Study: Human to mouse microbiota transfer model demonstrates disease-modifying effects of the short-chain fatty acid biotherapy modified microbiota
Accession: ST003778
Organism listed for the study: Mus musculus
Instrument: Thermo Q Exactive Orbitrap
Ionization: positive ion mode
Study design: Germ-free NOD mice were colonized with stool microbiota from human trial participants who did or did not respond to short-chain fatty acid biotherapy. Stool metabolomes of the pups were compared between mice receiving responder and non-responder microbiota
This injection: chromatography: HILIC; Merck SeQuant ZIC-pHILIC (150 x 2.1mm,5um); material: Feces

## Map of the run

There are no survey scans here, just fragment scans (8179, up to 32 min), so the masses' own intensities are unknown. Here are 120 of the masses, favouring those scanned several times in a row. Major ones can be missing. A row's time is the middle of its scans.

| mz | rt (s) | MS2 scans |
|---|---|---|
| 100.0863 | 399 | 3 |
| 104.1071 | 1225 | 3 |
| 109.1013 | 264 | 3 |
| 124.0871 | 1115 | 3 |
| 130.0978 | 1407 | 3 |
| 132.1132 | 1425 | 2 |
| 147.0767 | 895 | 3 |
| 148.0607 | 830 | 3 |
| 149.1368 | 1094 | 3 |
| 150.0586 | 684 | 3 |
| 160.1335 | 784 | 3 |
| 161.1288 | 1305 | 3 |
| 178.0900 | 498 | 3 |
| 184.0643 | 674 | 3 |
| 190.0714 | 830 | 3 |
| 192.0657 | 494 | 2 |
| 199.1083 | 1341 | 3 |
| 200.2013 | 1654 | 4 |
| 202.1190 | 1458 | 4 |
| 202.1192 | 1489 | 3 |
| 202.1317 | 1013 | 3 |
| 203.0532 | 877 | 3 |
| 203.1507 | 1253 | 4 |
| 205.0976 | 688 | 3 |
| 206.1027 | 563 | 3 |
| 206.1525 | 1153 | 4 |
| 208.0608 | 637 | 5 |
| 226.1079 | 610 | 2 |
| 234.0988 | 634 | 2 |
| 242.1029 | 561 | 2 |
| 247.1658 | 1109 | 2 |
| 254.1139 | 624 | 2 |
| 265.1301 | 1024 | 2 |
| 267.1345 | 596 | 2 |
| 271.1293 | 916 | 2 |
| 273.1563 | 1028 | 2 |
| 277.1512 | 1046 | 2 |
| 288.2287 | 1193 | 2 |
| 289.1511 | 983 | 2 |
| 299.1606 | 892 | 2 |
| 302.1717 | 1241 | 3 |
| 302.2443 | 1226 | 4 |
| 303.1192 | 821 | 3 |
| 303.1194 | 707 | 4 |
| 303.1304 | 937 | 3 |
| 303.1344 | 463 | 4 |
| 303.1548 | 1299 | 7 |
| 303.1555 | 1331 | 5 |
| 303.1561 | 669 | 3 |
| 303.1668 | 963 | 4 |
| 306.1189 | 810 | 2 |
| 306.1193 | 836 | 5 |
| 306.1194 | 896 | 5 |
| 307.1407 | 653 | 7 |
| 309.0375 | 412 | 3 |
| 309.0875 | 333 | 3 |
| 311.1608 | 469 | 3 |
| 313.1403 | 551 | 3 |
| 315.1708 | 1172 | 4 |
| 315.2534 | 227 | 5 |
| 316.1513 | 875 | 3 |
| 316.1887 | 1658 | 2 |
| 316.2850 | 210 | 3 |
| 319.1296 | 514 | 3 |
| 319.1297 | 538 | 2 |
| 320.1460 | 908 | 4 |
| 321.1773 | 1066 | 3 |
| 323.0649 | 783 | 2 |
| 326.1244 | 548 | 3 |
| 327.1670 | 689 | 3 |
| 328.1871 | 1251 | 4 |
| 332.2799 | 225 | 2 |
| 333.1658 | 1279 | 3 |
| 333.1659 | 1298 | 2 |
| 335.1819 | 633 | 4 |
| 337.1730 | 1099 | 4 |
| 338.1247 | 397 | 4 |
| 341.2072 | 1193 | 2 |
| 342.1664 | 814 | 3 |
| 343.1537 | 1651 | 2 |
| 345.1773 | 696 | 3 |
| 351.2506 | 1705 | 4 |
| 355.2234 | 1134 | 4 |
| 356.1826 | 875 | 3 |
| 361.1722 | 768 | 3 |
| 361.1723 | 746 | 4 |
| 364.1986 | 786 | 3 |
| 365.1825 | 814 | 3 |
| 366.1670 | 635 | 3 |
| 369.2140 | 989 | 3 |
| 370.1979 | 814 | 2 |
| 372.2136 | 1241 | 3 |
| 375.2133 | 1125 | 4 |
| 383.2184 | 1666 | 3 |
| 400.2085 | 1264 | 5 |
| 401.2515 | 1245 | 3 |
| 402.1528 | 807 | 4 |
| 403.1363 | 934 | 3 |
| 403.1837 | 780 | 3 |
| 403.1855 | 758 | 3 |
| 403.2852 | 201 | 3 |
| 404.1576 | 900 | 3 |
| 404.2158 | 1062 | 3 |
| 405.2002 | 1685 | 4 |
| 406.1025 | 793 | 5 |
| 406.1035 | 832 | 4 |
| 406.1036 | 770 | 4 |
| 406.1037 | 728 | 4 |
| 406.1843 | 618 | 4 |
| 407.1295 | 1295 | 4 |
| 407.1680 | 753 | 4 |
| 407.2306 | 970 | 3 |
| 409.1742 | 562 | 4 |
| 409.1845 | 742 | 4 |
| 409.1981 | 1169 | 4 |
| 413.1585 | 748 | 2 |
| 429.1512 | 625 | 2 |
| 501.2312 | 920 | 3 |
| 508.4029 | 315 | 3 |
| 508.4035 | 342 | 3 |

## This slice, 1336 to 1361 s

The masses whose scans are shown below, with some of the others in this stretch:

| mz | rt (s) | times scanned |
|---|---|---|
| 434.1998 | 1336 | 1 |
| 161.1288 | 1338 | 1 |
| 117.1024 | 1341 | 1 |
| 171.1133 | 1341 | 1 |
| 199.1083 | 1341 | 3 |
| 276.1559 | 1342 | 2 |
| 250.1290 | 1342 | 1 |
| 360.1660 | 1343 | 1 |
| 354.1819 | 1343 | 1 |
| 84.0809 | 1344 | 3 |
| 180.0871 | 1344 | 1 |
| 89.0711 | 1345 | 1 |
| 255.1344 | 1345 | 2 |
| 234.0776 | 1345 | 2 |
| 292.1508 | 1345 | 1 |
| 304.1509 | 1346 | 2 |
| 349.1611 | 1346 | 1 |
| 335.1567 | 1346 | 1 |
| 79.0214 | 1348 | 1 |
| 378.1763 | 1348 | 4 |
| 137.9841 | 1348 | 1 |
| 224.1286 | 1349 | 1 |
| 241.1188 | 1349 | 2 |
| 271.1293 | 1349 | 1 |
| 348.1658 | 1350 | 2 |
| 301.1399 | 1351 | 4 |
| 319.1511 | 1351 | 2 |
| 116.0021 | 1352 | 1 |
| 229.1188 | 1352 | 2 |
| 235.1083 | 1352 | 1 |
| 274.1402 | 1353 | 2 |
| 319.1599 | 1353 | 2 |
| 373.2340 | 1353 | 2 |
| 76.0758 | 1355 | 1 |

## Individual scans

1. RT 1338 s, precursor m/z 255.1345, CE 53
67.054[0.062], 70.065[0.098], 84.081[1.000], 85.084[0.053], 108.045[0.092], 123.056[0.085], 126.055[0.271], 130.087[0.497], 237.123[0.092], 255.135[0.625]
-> C12H19N2O4+; most likely C12H18N2O4 as [M+H]+. No structure assigned. (p = 0.70).
Fragment ions:
255.135 C12H19N2O4+ (precursor)
237.123 C12H17N2O3+ (H2O lost)
130.087 C6H12NO2+
126.055 C6H8NO2+
123.056 C6H7N2O+
108.045 C6H6NO+
84.081 C5H10N+
70.065 C4H8N+
67.054 C5H7+
Candidates, with the chance of each:
12% NC(CCCC[n+]1cc(O)cc(CO)c1)C(=O)O as [M]+
10% Pyridosine, Cc1cc(=O)c(O)cn1CCCCC(N)C(=O)O as [M+H]+
4% Cc1c(O)c(=O)ccn1CCCCC(N)C(=O)O as [M+H]+
74% none of these

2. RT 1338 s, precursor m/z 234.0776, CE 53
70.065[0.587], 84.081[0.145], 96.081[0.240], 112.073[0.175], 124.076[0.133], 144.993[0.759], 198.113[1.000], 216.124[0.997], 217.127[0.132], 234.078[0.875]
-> Tentative composition C7H17NNaO4S+. The call may need more than this one scan. The spectrum may be mixed.

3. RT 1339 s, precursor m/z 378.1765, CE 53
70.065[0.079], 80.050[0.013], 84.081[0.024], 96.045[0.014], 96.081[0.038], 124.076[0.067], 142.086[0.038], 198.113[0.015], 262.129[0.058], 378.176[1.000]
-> Tentative composition C16H28NO9+. (p = 0.83).
Fragment ions:
378.176 C16H28NO9+ (precursor)
262.129 C11H20NO6+
198.113 C10H16NO3+
142.086 C7H12NO2+
124.076 C7H10NO+
96.081 C6H10N+
96.045 C5H6NO+
84.081 C5H10N+
80.050 C5H6N+
70.065 C4H8N+

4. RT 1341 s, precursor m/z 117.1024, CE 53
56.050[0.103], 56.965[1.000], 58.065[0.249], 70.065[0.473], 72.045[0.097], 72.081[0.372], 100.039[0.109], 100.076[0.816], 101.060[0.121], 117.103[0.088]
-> Composition C5H13N2O+; not identified further. (p = 1.00).
Fragment ions:
117.103 C5H13N2O+ (precursor)
100.076 C5H10NO+ (NH3 lost)
72.081 C4H10N+ (CH3NO lost)
72.045 C3H6NO+ (C2H7N lost)
70.065 C4H8N+ (CH5NO lost)
58.065 C3H8N+ (C2H5NO lost)
56.050 C3H6N+ (C2H7NO lost)
Candidates for C5H12N2O [M+H]+, with the chance of each:
10% N-monoacetylalkane-alpha,omega-diamine, CC(=O)NCCCN
90% none of these

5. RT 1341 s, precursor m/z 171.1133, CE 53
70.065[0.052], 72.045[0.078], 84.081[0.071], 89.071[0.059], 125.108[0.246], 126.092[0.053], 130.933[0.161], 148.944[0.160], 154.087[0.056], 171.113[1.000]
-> Composition C8H15N2O2+; not identified further. (p = 0.99).
Fragment ions:
171.113 C8H15N2O2+ (precursor)
154.087 C8H12NO2+ (NH3 lost)
126.092 C7H12NO+ (CH3NO lost)
125.108 C7H13N2+ (CH2O2 lost)
89.071 C3H9N2O+ (C5H6O lost)
84.081 C5H10N+ (C3H5NO2 lost)
72.045 C3H6NO+ (C5H9NO lost)
70.065 C4H8N+

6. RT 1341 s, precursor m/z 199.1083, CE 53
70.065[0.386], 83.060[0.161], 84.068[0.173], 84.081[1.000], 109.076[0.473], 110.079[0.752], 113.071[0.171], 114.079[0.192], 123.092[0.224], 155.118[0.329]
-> Tentative composition C9H15N2O3+. (p = 0.80).
Fragment ions:
155.118 C8H15N2O+ (CO2 lost)
123.092 C7H11N2+ (C2H4O3 lost)
113.071 C5H9N2O+ (C4H6O2 lost)
109.076 C6H9N2+ (C3H6O3 lost)
84.081 C5H10N+
83.060 C4H7N2+
70.065 C4H8N+

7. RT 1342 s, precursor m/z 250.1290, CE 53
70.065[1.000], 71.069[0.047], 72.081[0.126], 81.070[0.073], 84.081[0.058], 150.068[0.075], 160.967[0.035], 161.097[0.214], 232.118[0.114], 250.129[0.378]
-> C10H20NO6+; most likely C10H19NO6 as [M+H]+. No structure assigned. (p = 0.84).
Fragment ions:
250.129 C10H20NO6+ (precursor)
232.118 C10H18NO5+ (H2O lost)
84.081 C5H10N+
81.070 C6H9+
72.081 C4H10N+
70.065 C4H8N+

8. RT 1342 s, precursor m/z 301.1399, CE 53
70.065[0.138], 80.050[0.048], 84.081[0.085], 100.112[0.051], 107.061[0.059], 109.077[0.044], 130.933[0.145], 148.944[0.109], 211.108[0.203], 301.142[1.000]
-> Fragments with one fitting formula: 109.077 C6H9N2+, 107.061 C6H7N2+, 100.112 C6H14N+, 84.081 C5H10N+, 80.050 C5H6N+, 70.065 C4H8N+. Possible markers: 84.081 (lysine or pipecolate immonium), 70.065 (proline immonium).

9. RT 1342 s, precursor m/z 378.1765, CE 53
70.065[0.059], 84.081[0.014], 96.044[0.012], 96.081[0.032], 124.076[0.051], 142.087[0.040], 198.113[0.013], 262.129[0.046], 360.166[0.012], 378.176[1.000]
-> Tentative composition C16H28NO9+. (p = 0.83).
Fragment ions:
378.176 C16H28NO9+ (precursor)
360.166 C16H26NO8+ (H2O lost)
262.129 C11H20NO6+
198.113 C10H16NO3+
142.087 C7H12NO2+
124.076 C7H10NO+
96.081 C6H10N+
96.044 C5H6NO+
84.081 C5H10N+
70.065 C4H8N+

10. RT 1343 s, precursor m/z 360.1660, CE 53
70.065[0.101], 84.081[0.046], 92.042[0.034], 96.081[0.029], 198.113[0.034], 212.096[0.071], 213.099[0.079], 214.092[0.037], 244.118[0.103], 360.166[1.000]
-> Tentative composition C16H26NO8+. Another ion of the same compound would help confirm this. (p = 0.80).
Fragment ions:
360.166 C16H26NO8+ (precursor)
244.118 C11H18NO5+
214.092 C6H16NO7+
213.099 C10H15NO4+•
198.113 C10H16NO3+
96.081 C6H10N+
84.081 C5H10N+
70.065 C4H8N+

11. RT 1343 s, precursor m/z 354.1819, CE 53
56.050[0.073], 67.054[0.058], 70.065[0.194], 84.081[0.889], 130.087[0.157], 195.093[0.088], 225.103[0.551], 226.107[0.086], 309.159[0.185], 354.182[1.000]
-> Precursor loses CH3NO to 309.159. Tentative formulas, best first: C20H24N3O3+, score 0.86. If right, neutral C20H23N3O3, [M+H]+. Assuming C20H24N3O3+: fragment formulas: 309.159 C19H21N2O2+, 225.103 C14H13N2O+, 195.093 C13H11N2+, 130.087 C6H12NO2+, 84.081 C5H10N+, 70.065 C4H8N+, 67.054 C5H7+, 56.050 C3H6N+.

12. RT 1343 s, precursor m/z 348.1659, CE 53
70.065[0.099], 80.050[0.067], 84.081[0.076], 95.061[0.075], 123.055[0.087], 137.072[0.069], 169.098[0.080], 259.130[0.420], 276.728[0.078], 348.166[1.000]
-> Fragments with one fitting formula: 137.072 C7H9N2O+, 123.055 C6H7N2O+, 95.061 C5H7N2+, 84.081 C5H10N+, 80.050 C5H6N+, 70.065 C4H8N+. Possible markers: 84.081 (lysine or pipecolate immonium), 70.065 (proline immonium).

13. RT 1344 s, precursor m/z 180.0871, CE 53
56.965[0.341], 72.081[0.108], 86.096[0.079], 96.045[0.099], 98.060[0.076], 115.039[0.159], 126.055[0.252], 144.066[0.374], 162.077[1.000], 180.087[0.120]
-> C6H14NO5+; most likely C6H13NO5 as [M+H]+. No structure assigned. (p = 0.99).
Fragment ions:
180.087 C6H14NO5+ (precursor)
162.077 C6H12NO4+ (H2O lost)
144.066 C6H10NO3+ (2 H2O lost)
126.055 C6H8NO2+ (3 H2O lost)
115.039 C5H7O3+
98.060 C5H8NO+
96.045 C5H6NO+
72.081 C4H10N+

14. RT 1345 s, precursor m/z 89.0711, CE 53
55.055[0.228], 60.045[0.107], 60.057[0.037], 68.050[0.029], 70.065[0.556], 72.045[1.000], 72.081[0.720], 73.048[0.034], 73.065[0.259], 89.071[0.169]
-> C3H9N2O+; most likely C3H8N2O as [M+H]+. No structure assigned.

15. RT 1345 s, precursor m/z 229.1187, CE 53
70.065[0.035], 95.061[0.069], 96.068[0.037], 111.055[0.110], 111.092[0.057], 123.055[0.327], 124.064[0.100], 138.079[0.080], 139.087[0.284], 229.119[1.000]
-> Composition C10H17N2O4+; not identified further. (p = 0.96).
Fragment ions:
229.119 C10H17N2O4+ (precursor)
139.087 C7H11N2O+ (C3H6O3 lost)
138.079 C7H10N2O+•
124.064 C6H8N2O+•
123.055 C6H7N2O+
111.092 C6H11N2+
111.055 C5H7N2O+
95.061 C5H7N2+
70.065 C4H8N+

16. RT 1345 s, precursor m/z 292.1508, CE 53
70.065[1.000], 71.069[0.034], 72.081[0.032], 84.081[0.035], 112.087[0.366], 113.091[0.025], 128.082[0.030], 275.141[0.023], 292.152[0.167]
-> Composition C11H22N3O6+; not identified further. Another ion of the same compound would help confirm this. (p = 0.94).
Fragment ions:
292.152 C11H22N3O6+ (precursor)
112.087 C5H10N3+
70.065 C4H8N+

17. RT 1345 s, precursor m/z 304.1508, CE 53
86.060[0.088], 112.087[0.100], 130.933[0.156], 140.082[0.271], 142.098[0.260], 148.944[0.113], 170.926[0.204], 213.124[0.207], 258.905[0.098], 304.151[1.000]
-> Precursor loses C6H10O5 to 142.098. Tentative formulas, best first: C12H22N3O6+, score 0.77. If right, neutral C12H21N3O6, [M+H]+. Assuming C12H22N3O6+: fragment formulas: 213.124 C10H17N2O3+, 142.098 C6H12N3O+, 140.082 C6H10N3O+, 112.087 C5H10N3+, 86.060 C4H8NO+.

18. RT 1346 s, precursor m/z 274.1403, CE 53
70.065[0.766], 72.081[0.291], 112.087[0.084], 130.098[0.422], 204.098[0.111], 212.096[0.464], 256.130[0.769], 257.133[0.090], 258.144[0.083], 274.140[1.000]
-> Composition C11H20N3O5+; not identified further. (p = 0.99).
Fragment ions:
274.140 C11H20N3O5+ (precursor)
256.130 C11H18N3O4+ (H2O lost)
204.098 C7H14N3O4+ (C4H6O lost)
130.098 C5H12N3O+
112.087 C5H10N3+
72.081 C4H10N+
70.065 C4H8N+

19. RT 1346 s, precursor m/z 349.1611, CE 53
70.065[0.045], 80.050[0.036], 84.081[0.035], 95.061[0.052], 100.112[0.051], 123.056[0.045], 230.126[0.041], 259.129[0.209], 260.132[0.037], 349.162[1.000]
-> Tentative composition C14H25N2O8+. (p = 0.52).
Fragment ions:
349.162 C14H25N2O8+ (precursor)
259.129 C11H19N2O5+ (C3H6O3 lost)
123.056 C6H7N2O+
100.112 C6H14N+
95.061 C5H7N2+
84.081 C5H10N+
80.050 C5H6N+
70.065 C4H8N+

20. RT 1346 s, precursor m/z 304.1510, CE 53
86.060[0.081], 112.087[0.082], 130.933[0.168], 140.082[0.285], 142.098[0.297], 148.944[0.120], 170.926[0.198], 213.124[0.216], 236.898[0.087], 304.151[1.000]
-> Precursor loses C6H10O5 to 142.098. Tentative formulas, best first: C12H22N3O6+, score 0.82. If right, neutral C12H21N3O6, [M+H]+. Assuming C12H22N3O6+: assigned product ions: 213.124 C10H17N2O3+, 142.098 C6H12N3O+, 140.082 C6H10N3O+, 112.087 C5H10N3+, 86.060 C4H8NO+.

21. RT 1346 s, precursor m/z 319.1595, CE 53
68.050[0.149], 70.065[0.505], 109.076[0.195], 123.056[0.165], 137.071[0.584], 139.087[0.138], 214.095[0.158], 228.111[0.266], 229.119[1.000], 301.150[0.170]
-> Fragments with one fitting formula: 139.087 C7H11N2O+, 137.071 C7H9N2O+, 123.056 C6H7N2O+, 109.076 C6H9N2+, 70.065 C4H8N+, 68.050 C4H6N+. Possible markers: 70.065 (proline immonium). The spectrum may be mixed.

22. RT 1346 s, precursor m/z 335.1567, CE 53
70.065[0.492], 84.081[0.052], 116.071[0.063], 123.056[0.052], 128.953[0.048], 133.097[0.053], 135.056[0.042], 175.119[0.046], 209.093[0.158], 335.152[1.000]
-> Tentative formulas, best first: C12H23N4O7+, score 0.89. If right, neutral C12H22N4O7, [M+H]+. Assuming C12H23N4O7+: assigned product ions: 209.093 C10H13N2O3+, 175.119 C6H15N4O2+, 135.056 C7H7N2O+, 133.097 C5H13N2O2+, 123.056 C6H7N2O+, 116.071 C5H10NO2+, 84.081 C5H10N+, 70.065 C4H8N+.

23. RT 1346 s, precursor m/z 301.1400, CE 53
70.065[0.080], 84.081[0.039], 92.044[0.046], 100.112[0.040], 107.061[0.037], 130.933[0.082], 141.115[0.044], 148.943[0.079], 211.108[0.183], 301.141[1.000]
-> Fragments with one fitting formula: 107.061 C6H7N2+, 100.112 C6H14N+, 84.081 C5H10N+, 70.065 C4H8N+. Possible markers: 84.081 (lysine or pipecolate immonium), 70.065 (proline immonium).

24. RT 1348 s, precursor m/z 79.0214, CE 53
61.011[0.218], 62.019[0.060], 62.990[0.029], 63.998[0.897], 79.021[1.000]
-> Dimethyl sulfoxide, C[S+](C)[O-]; C2H6OS, [M+H]+. No standard was run. (p = 0.90).
Fragment ions:
79.021 C2H7OS+ (precursor)
61.011 C2H5S+ (H2O lost)
Candidates for C2H6OS [M+H]+, with the chance of each:
90% Dimethyl sulfoxide, C[S+](C)[O-]
10% none of these

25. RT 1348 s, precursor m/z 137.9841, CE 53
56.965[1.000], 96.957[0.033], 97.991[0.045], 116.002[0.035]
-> Likely inorganic or metal-containing ion. (p = 0.80)

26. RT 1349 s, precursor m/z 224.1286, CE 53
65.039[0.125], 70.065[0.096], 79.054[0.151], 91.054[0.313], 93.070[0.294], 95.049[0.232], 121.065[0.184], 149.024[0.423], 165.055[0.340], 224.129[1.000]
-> Composition C12H18NO3+; not identified further. (p = 0.99).
Fragment ions:
224.129 C12H18NO3+ (precursor)
165.055 C9H9O3+ (C3H9N lost)
121.065 C8H9O+
95.049 C6H7O+
93.070 C7H9+
91.054 C7H7+
79.054 C6H7+
70.065 C4H8N+
65.039 C5H5+

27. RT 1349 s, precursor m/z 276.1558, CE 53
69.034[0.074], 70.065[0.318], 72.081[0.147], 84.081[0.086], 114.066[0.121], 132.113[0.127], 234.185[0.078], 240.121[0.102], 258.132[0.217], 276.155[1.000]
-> Tentative composition C11H22N3O5+. The call may need more than this one scan. (p = 0.83) The spectrum may be mixed.
Fragment ions:
276.155 C11H22N3O5+ (precursor)
132.113 C5H14N3O+
114.066 C4H8N3O+
84.081 C5H10N+
72.081 C4H10N+
70.065 C4H8N+
69.034 C4H5O+
Candidates for C11H21N3O5 [M+H]+, with the chance of each:
38% lysylglutamic acid, NCCCCC(N)C(=O)NC(CCC(=O)O)C(=O)O
62% none of these

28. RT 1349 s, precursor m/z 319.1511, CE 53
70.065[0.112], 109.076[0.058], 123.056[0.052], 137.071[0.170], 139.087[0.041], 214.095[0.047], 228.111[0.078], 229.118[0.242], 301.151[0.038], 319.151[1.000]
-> Tentative composition C13H23N2O7+. (p = 0.54).
Fragment ions:
319.151 C13H23N2O7+ (precursor)
229.118 C10H17N2O4+ (C3H6O3 lost)
228.111 C10H16N2O4+•
214.095 C9H14N2O4+•
139.087 C7H11N2O+
137.071 C7H9N2O+
123.056 C6H7N2O+
109.076 C6H9N2+
70.065 C4H8N+

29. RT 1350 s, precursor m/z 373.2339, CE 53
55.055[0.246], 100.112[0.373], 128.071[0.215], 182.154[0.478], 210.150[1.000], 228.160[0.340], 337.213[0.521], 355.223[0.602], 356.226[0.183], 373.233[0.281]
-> C18H33N2O6+; most likely C18H32N2O6 as [M+H]+. No structure assigned. (p = 0.98).
Fragment ions:
373.233 C18H33N2O6+ (precursor)
355.223 C18H31N2O5+ (H2O lost)
337.213 C18H29N2O4+ (2 H2O lost)
228.160 C12H22NO3+
210.150 C12H20NO2+
182.154 C11H20NO+
128.071 C6H10NO2+
100.112 C6H14N+
55.055 C4H7+
Candidates for C18H32N2O6 [M+H]+, with the chance of each:
62% O=C(O)CCCCC(=O)NCCCCCCNC(=O)CCCCC(=O)O
38% none of these

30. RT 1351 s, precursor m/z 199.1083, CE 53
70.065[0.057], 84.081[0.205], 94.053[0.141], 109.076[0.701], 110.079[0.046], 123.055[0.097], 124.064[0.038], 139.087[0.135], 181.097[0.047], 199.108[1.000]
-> Tentative composition C9H15N2O3+. This scan alone may not settle the call. (p = 0.79).
Fragment ions:
199.108 C9H15N2O3+ (precursor)
181.097 C9H13N2O2+ (H2O lost)
139.087 C7H11N2O+ (C2H4O2 lost)
123.055 C6H7N2O+ (C3H8O2 lost)
109.076 C6H9N2+ (C3H6O3 lost)
94.053 C5H6N2+•
84.081 C5H10N+
70.065 C4H8N+

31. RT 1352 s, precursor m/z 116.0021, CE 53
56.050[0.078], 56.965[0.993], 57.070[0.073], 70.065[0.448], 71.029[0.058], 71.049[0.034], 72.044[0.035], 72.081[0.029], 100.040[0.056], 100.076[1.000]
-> Probably not a sample metabolite as such: calcium adduct ion, CaC2H6NO2+. (p = 0.60)

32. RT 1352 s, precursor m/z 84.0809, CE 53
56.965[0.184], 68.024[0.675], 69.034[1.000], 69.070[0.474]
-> Composition C5H10N+; not identified further. Some main peaks are unassigned, so the spectrum may be mixed.

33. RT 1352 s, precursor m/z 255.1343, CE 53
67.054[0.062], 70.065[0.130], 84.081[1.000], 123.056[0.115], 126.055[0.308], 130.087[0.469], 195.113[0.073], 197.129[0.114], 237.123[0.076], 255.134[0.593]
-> Composition C12H19N2O4+; not identified further. (p = 1.00). Class: Carboxylic acids and derivatives.
Fragment ions:
255.134 C12H19N2O4+ (precursor)
237.123 C12H17N2O3+ (H2O lost)
197.129 C10H17N2O2+ (C2H2O2 lost)
195.113 C10H15N2O2+ (C2H4O2 lost)
130.087 C6H12NO2+
126.055 C6H8NO2+
123.056 C6H7N2O+
84.081 C5H10N+
70.065 C4H8N+
67.054 C5H7+
Candidates, with the chance of each:
12% NC(CCCC[n+]1cc(O)cc(CO)c1)C(=O)O as [M]+
10% Pyridosine, Cc1cc(=O)c(O)cn1CCCCC(N)C(=O)O as [M+H]+
4% Cc1c(O)c(=O)ccn1CCCCC(N)C(=O)O as [M+H]+
74% none of these

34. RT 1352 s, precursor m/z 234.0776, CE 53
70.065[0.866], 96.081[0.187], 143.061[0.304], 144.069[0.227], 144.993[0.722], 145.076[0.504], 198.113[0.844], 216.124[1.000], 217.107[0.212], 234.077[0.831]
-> Tentative composition C7H17NNaO4S+. The call may need more than this one scan. The spectrum may be mixed.

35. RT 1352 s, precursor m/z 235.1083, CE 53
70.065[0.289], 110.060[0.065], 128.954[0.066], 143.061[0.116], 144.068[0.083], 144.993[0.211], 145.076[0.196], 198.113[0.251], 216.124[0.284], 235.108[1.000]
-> Tentative composition C12H15N2O3+. (p = 0.50).
Fragment ions:
235.108 C12H15N2O3+ (precursor)
145.076 C9H9N2+ (C3H6O3 lost)
144.068 C9H8N2+•
143.061 C9H7N2+ (C3H8O3 lost)
110.060 C6H8NO+
70.065 C4H8N+
Candidates for C12H14N2O3 [M+H]+, with the chance of each:
39% 2-(2',3',4'-trihydroxybutyl)quinoxaline, OCC(O)C(O)Cc1cnc2ccccc2n1
61% none of these

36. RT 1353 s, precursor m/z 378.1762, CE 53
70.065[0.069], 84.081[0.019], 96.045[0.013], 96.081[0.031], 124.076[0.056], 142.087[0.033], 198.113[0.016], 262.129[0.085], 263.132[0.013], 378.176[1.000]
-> Tentative composition C16H28NO9+. (p = 0.83).
Fragment ions:
378.176 C16H28NO9+ (precursor)
262.129 C11H20NO6+
198.113 C10H16NO3+
142.087 C7H12NO2+
124.076 C7H10NO+
96.081 C6H10N+
96.045 C5H6NO+
84.081 C5H10N+
70.065 C4H8N+

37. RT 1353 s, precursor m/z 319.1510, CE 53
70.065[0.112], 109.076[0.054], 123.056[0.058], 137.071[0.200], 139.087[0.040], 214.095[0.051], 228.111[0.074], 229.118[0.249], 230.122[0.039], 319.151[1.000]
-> Tentative composition C13H23N2O7+. (p = 0.54).
Fragment ions:
319.151 C13H23N2O7+ (precursor)
229.118 C10H17N2O4+ (C3H6O3 lost)
228.111 C10H16N2O4+•
214.095 C9H14N2O4+•
139.087 C7H11N2O+
137.071 C7H9N2O+
123.056 C6H7N2O+
109.076 C6H9N2+
70.065 C4H8N+

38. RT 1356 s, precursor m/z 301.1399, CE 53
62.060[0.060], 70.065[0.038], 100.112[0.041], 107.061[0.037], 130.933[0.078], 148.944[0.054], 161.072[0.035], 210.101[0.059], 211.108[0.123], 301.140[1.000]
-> Fragments with one fitting formula: 107.061 C6H7N2+, 100.112 C6H14N+, 70.065 C4H8N+, 62.060 C2H8NO+. Possible markers: 70.065 (proline immonium).

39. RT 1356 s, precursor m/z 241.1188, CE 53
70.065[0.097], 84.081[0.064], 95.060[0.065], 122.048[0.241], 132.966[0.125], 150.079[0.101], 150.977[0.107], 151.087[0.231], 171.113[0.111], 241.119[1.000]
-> Precursor loses C6H10O4 to 95.060. Fragments with one fitting formula: 171.113 C8H15N2O2+, 151.087 C8H11N2O+, 95.060 C5H7N2+, 84.081 C5H10N+, 70.065 C4H8N+. Possible markers: 84.081 (lysine or pipecolate immonium), 70.065 (proline immonium).

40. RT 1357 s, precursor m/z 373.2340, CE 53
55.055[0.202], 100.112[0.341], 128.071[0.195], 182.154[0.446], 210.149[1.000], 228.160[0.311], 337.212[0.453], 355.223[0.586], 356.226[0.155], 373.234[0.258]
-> C18H33N2O6+; most likely C18H32N2O6 as [M+H]+. No structure assigned. (p = 0.98).
Fragment ions:
373.234 C18H33N2O6+ (precursor)
355.223 C18H31N2O5+ (H2O lost)
337.212 C18H29N2O4+ (2 H2O lost)
228.160 C12H22NO3+
210.149 C12H20NO2+
182.154 C11H20NO+
128.071 C6H10NO2+
100.112 C6H14N+
55.055 C4H7+
Candidates for C18H32N2O6 [M+H]+, with the chance of each:
62% O=C(O)CCCCC(=O)NCCCCCCNC(=O)CCCCC(=O)O
38% none of these

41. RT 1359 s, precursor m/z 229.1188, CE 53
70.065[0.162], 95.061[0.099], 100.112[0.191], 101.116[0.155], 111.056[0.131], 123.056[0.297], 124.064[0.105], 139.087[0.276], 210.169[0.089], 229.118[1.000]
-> Composition C10H17N2O4+; not identified further. (p = 0.96).
Fragment ions:
229.118 C10H17N2O4+ (precursor)
139.087 C7H11N2O+ (C3H6O3 lost)
124.064 C6H8N2O+•
123.056 C6H7N2O+
111.056 C5H7N2O+
100.112 C6H14N+
95.061 C5H7N2+
70.065 C4H8N+

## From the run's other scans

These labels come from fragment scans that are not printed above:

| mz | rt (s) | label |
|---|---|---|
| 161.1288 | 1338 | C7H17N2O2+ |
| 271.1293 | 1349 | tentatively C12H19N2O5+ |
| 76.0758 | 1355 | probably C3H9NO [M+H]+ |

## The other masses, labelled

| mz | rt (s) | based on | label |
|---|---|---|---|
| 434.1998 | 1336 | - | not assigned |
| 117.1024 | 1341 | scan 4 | C5H13N2O+ |
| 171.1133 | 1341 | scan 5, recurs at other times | C8H15N2O2+ (perhaps background, or a peak's tail) |
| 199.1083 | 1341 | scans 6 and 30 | tentatively C9H15N2O3+ |
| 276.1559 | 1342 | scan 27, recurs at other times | tentatively C11H22N3O5+ (the spectrum may be mixed) (perhaps background, or a peak's tail) |
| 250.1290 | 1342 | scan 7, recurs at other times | probably C10H19NO6 [M+H]+ (perhaps background, or a peak's tail) |
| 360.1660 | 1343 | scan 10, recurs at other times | tentatively C16H26NO8+ (perhaps background, or a peak's tail) |
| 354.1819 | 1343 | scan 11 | not assigned |
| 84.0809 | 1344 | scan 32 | probably C5H10N+ (the spectrum may be mixed) |
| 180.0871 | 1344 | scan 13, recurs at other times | probably C6H13NO5 [M+H]+ (perhaps background, or a peak's tail) |
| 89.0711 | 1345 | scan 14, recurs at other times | probably C3H8N2O [M+H]+ (perhaps background, or a peak's tail) |
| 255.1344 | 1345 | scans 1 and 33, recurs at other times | probably C12H18N2O4 [M+H]+ (perhaps background, or a peak's tail) |
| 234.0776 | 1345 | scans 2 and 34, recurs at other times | tentatively C7H17NNaO4S+ (the spectrum may be mixed) (perhaps background, or a peak's tail) |
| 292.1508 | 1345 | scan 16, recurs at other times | probably C11H22N3O6+ (perhaps background, or a peak's tail) |
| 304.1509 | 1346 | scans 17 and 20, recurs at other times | not assigned (perhaps background, or a peak's tail) |
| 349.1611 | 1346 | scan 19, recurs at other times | tentatively C14H25N2O8+ (perhaps background, or a peak's tail) |
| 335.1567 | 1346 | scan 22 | not assigned |
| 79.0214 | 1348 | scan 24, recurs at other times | Dimethyl sulfoxide, C2H6OS [M+H]+, usually a lab contaminant (perhaps background, or a peak's tail) |
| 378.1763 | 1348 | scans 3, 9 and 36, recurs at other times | tentatively C16H28NO9+ (perhaps background, or a peak's tail) |
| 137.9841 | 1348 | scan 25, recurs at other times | probably an inorganic or metal-containing ion (perhaps background, or a peak's tail) |
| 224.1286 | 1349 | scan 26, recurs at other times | C12H18NO3+ (perhaps background, or a peak's tail) |
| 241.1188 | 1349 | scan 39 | not assigned |
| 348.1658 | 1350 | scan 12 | not assigned |
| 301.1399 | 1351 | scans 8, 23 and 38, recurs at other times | not assigned (perhaps background, or a peak's tail) |
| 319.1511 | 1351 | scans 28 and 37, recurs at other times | tentatively C13H23N2O7+ (perhaps background, or a peak's tail) |
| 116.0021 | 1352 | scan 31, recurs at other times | probably a calcium adduct ion (perhaps background, or a peak's tail) |
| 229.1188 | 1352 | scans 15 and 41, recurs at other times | C10H17N2O4+ (perhaps background, or a peak's tail) |
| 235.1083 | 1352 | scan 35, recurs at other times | tentatively C12H15N2O3+ (perhaps background, or a peak's tail) |
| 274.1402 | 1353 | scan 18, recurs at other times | C11H20N3O5+ (perhaps background, or a peak's tail) |
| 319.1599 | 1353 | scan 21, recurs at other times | not assigned (perhaps background, or a peak's tail) |
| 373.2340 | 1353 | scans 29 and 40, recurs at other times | probably C18H32N2O6 [M+H]+ (perhaps background, or a peak's tail) |